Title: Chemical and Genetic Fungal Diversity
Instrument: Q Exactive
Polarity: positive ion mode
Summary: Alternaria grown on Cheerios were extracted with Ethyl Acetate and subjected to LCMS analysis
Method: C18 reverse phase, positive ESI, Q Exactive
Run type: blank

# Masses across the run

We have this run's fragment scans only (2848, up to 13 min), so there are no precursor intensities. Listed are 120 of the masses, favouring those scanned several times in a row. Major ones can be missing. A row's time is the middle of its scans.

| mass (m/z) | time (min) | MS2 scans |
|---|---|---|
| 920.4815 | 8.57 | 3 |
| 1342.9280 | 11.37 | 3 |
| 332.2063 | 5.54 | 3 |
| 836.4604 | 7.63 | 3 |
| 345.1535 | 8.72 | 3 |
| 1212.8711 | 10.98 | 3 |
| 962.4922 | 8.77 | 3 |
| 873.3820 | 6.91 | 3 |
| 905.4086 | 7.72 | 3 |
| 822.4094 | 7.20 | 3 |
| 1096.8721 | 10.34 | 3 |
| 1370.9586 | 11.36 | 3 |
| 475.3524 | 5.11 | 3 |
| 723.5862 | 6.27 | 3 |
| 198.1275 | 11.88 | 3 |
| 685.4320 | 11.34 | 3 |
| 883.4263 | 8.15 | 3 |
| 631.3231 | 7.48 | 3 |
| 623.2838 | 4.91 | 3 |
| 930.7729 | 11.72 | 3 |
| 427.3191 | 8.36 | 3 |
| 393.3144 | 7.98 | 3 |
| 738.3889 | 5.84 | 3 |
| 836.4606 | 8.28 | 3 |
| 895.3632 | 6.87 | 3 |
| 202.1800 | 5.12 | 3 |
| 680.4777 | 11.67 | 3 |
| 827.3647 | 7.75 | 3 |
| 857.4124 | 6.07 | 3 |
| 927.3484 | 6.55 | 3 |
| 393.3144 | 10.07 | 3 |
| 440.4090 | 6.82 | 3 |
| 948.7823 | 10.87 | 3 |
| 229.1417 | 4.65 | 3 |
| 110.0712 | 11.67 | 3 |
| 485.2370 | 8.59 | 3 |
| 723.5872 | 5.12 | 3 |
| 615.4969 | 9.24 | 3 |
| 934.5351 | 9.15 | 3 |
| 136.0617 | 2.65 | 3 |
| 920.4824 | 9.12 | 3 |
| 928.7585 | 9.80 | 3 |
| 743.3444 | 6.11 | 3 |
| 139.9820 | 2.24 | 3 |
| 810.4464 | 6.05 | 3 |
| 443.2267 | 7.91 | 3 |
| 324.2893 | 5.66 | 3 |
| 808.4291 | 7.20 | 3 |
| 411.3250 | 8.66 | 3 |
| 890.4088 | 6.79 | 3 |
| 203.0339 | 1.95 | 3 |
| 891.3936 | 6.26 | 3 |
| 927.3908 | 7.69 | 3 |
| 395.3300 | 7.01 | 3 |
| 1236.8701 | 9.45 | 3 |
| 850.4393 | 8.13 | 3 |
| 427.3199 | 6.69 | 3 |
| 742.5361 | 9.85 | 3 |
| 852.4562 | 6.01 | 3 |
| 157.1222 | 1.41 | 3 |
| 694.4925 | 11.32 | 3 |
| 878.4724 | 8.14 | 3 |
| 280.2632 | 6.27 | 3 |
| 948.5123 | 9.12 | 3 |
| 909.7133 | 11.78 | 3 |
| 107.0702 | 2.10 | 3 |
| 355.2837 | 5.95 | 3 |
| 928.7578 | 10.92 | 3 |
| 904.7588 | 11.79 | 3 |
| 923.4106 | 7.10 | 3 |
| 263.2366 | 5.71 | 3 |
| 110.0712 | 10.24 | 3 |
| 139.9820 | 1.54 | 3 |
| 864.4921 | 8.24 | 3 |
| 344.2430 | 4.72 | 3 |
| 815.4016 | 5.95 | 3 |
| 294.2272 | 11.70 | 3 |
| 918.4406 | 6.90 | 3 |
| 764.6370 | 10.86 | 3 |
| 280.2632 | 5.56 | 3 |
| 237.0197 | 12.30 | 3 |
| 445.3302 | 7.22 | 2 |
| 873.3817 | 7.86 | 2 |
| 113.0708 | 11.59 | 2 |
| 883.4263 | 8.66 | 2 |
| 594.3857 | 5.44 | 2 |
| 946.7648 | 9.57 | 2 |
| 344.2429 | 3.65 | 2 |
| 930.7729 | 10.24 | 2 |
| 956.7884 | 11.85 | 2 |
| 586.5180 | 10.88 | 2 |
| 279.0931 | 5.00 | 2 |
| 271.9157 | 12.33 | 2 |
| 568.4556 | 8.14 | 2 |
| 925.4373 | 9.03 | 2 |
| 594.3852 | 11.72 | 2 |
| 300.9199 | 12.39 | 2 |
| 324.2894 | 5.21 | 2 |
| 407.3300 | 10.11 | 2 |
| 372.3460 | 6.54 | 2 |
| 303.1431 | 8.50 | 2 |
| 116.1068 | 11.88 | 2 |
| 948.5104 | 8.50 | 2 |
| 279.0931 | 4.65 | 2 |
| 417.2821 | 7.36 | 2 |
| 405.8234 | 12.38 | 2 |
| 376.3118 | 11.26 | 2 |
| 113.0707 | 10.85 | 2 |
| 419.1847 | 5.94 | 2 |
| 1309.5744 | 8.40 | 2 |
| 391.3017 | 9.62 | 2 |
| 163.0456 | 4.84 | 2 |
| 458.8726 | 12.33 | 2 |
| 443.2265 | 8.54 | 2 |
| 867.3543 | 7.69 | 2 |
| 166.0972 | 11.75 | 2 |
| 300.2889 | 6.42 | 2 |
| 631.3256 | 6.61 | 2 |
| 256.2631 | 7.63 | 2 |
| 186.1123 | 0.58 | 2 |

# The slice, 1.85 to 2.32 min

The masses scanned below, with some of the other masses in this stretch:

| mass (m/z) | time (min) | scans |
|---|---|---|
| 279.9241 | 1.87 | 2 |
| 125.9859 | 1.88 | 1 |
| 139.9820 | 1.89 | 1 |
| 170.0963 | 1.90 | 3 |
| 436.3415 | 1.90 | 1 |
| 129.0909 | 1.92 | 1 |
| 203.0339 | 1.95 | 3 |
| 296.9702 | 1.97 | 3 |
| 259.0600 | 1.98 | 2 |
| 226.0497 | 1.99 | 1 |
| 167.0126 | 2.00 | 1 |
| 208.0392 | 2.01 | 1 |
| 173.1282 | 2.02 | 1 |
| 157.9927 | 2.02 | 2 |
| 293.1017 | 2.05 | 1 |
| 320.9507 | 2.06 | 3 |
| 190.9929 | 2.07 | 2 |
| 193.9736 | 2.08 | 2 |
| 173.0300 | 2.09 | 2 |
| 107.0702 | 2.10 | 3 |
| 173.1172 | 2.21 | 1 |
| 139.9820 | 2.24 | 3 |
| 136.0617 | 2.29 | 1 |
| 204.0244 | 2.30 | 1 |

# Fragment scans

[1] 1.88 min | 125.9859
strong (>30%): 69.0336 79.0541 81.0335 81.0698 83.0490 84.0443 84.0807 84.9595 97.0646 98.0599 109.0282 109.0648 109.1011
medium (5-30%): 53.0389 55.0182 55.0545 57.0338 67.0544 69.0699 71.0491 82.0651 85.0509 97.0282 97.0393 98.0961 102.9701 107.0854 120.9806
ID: No confident match or formula.

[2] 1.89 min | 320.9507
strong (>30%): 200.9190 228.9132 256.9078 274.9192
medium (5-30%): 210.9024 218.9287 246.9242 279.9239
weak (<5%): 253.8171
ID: Reads as inorganic or metal-containing ion. Estimated probability 0.80.

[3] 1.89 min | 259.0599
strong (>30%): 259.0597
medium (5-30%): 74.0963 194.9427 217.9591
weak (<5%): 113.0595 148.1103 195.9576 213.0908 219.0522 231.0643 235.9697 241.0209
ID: Composition C14H11O5+; not identified further. A better scan would help confirm this.

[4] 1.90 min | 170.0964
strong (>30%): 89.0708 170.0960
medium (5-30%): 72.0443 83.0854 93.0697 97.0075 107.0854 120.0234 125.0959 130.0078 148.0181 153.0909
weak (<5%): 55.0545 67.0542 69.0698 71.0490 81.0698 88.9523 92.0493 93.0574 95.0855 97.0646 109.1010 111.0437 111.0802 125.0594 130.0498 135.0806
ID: Best ion formula, uncertain: C12H12N+.

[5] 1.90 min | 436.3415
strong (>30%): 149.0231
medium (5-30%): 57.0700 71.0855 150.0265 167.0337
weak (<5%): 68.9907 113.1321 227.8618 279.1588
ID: Likely formula C26H42O4 ([M+NH4]+, ion C26H46NO4+). Estimated probability 0.93.
Assigned peaks: 167.0337 C8H7O4+; 149.0231 C8H5O3+; 71.0855 C5H11+; 57.0700 C4H9+
Chance of each structure for C26H42O4 [M+NH4]+: Dinonyl phthalate, CCCCCCCCCOC(=O)c1ccccc1C(=O)OCCCCCCCCC (0.11); Octyl decyl phthalate, CCCCCCCCCCOC(=O)c1ccccc1C(=O)OCCCCCCCC (0.05); 1-O-heptyl 2-O-undecyl benzene-1,2-dicarboxylate, CCCCCCCCCCCOC(=O)c1ccccc1C(=O)OCCCCCCC (0.04); bis(2-ethylheptyl) benzene-1,2-dicarboxylate, CCCCCC(CC)COC(=O)c1ccccc1C(=O)OCC(CC)CCCCC (0.03); something else (0.77)

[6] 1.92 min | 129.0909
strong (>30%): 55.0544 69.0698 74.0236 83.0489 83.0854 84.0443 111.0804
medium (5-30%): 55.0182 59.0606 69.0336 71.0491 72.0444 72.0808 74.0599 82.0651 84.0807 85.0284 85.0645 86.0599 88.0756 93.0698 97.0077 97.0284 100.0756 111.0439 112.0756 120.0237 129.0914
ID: Neutral losses: H2O to 111.0804, CH2O2 to 83.0854, C2H6O to 83.0489, C2H4O2 to 69.0698. Fragments with one fitting formula: 111.0804 C7H11O+, 100.0756 C5H10NO+, 88.0756 C4H10NO+, 86.0599 C4H8NO+, 85.0645 C5H9O+, 85.0284 C4H5O2+, 84.0807 C5H10N+, 84.0443 C4H6NO+, 83.0854 C6H11+, 83.0489 C5H7O+, 82.0651 C5H8N+, 74.0599 C3H8NO+, 72.0808 C4H10N+, 72.0444 C3H6NO+, 71.0491 C4H7O+, 69.0698 C5H9+, 69.0336 C4H5O+, 59.0606 C2H7N2+, 55.0544 C4H7+, 55.0182 C3H3O+.

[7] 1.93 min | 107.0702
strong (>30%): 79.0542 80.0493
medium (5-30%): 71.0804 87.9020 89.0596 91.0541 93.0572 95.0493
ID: Composition C4H11O3+; not identified further.

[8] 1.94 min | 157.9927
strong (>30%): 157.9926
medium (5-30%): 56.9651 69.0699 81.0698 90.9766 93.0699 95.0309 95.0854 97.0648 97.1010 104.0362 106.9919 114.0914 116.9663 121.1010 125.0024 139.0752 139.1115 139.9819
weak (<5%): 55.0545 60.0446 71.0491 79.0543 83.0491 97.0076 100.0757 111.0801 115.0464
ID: Neutral losses: H2O to 139.9819.

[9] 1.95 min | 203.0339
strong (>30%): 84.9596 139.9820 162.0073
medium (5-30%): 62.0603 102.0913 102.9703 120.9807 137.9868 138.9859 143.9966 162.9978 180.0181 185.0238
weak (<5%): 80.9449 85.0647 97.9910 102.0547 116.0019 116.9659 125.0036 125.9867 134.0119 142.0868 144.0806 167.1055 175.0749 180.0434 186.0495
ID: Reads as calcium adduct ion (CaC5H11N2O4+). Estimated probability 0.66.

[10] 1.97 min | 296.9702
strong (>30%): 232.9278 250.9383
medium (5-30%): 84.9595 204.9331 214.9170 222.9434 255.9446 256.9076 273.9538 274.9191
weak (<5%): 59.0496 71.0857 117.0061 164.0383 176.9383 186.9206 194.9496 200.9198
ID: Reads as inorganic or metal-containing ion. Estimated probability 0.80.

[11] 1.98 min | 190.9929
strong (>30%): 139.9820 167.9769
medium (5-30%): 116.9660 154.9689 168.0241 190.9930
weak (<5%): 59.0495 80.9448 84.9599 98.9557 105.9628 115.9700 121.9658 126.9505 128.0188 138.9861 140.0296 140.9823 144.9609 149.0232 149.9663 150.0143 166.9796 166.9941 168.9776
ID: Reads as inorganic or metal-containing ion. Estimated probability 0.80.

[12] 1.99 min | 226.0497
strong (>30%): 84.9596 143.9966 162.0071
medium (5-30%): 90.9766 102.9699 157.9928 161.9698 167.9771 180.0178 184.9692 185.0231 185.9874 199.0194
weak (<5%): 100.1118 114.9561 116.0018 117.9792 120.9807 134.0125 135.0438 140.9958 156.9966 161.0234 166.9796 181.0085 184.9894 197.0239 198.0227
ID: Reads as calcium adduct ion (CaC7H12N3O3+). A better scan would help confirm this. Estimated probability 0.77.

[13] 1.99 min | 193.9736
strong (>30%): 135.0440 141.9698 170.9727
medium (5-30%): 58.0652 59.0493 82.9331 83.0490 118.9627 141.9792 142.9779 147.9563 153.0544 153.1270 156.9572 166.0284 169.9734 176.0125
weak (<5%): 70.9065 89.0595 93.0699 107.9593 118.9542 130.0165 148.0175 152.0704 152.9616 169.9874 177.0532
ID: No annotation.

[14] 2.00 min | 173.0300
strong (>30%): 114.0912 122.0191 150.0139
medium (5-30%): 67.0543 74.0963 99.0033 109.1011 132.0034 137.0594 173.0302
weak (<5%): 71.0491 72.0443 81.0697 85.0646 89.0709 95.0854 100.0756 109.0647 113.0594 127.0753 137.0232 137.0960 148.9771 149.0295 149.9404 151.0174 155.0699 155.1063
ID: Unknown.

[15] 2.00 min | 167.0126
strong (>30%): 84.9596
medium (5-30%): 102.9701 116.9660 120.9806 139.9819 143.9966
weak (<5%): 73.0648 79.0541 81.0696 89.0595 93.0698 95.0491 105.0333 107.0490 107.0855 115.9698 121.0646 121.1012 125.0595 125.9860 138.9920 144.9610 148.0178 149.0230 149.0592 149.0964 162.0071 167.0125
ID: Reads as inorganic or metal-containing ion. Estimated probability 0.80.

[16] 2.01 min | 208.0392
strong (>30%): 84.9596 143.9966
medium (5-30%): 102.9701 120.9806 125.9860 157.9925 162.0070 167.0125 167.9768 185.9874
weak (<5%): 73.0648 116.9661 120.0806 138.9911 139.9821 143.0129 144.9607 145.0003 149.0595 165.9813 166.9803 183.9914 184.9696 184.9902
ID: Reads as calcium adduct ion (CaC7H10N3O2+). Estimated probability 0.63.

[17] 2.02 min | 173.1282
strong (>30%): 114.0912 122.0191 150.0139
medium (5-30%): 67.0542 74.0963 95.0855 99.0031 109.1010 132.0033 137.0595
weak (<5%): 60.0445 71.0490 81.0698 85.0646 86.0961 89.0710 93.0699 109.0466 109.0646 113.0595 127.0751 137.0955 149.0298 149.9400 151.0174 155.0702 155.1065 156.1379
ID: Best ion formula, uncertain: C8H17N2O2+. Another ion of the same compound would help confirm this. Some main peaks are unassigned, so the spectrum may be mixed.

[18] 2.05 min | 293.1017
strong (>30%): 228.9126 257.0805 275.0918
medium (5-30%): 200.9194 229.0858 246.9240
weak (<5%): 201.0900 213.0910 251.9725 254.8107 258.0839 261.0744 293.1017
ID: Likely Altenuene, COc1cc(O)c2c(c1)C1=CC(O)C(O)CC1(C)OC2=O (C15H16O6, [M+H]+). Estimated probability 0.81.
Assigned peaks: 293.1017 precursor; 275.0918 C15H15O5+ (H2O lost); 257.0805 C15H13O4+ (2 H2O lost); 229.0858 C14H13O3+ (CH2O2 + H2O lost)
Chance of each structure for C15H16O6 [M+H]+: Altenuene, COc1cc(O)c2c(c1)C1=CC(O)C(O)CC1(C)OC2=O (0.81); something else (0.19)

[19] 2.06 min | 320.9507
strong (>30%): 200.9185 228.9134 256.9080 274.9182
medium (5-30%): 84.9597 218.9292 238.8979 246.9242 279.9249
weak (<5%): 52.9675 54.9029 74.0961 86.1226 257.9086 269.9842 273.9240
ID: Reads as inorganic or metal-containing ion. Estimated probability 0.80.

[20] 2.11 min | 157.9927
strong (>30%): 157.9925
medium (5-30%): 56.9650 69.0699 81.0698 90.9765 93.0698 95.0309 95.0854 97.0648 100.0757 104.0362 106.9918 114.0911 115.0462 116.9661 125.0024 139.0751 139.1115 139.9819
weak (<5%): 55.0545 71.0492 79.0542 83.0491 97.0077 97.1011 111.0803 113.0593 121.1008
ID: Neutral losses: H2O to 139.9819.

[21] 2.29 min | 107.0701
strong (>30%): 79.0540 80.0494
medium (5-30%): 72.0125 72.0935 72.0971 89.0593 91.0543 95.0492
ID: Composition C4H11O3+; not identified further.

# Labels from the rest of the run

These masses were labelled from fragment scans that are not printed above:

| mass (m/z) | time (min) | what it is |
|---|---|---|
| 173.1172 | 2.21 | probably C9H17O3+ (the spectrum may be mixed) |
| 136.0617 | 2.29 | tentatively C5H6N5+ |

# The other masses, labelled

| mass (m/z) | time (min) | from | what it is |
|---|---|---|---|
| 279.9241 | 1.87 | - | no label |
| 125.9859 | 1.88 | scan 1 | no label |
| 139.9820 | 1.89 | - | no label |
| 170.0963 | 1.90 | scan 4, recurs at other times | tentatively C12H12N+ (perhaps background, or a peak's tail) |
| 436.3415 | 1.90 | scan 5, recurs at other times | probably C26H42O4 [M+NH4]+ (perhaps background, or a peak's tail) |
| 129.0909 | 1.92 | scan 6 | no label |
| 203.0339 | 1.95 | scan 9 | probably a calcium adduct ion |
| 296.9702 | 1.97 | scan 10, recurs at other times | probably an inorganic or metal-containing ion (perhaps background, or a peak's tail) |
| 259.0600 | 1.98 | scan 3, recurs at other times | probably C14H11O5+ (perhaps background, or a peak's tail) |
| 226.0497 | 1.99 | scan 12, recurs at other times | probably a calcium adduct ion (perhaps background, or a peak's tail) |
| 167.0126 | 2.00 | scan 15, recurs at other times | probably an inorganic or metal-containing ion (perhaps background, or a peak's tail) |
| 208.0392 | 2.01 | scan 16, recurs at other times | probably a calcium adduct ion (perhaps background, or a peak's tail) |
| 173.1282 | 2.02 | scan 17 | tentatively C8H17N2O2+ (the spectrum may be mixed) |
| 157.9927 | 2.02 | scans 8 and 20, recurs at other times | no label (perhaps background, or a peak's tail) |
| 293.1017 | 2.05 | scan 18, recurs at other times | likely Altenuene, C15H16O6 [M+H]+ (perhaps background, or a peak's tail) |
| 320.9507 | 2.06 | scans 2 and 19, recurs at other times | probably an inorganic or metal-containing ion (perhaps background, or a peak's tail) |
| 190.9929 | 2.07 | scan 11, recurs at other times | probably an inorganic or metal-containing ion (perhaps background, or a peak's tail) |
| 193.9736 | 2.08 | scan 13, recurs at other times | no label (perhaps background, or a peak's tail) |
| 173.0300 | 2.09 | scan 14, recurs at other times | no label (perhaps background, or a peak's tail) |
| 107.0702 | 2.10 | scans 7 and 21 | probably C4H11O3+ |
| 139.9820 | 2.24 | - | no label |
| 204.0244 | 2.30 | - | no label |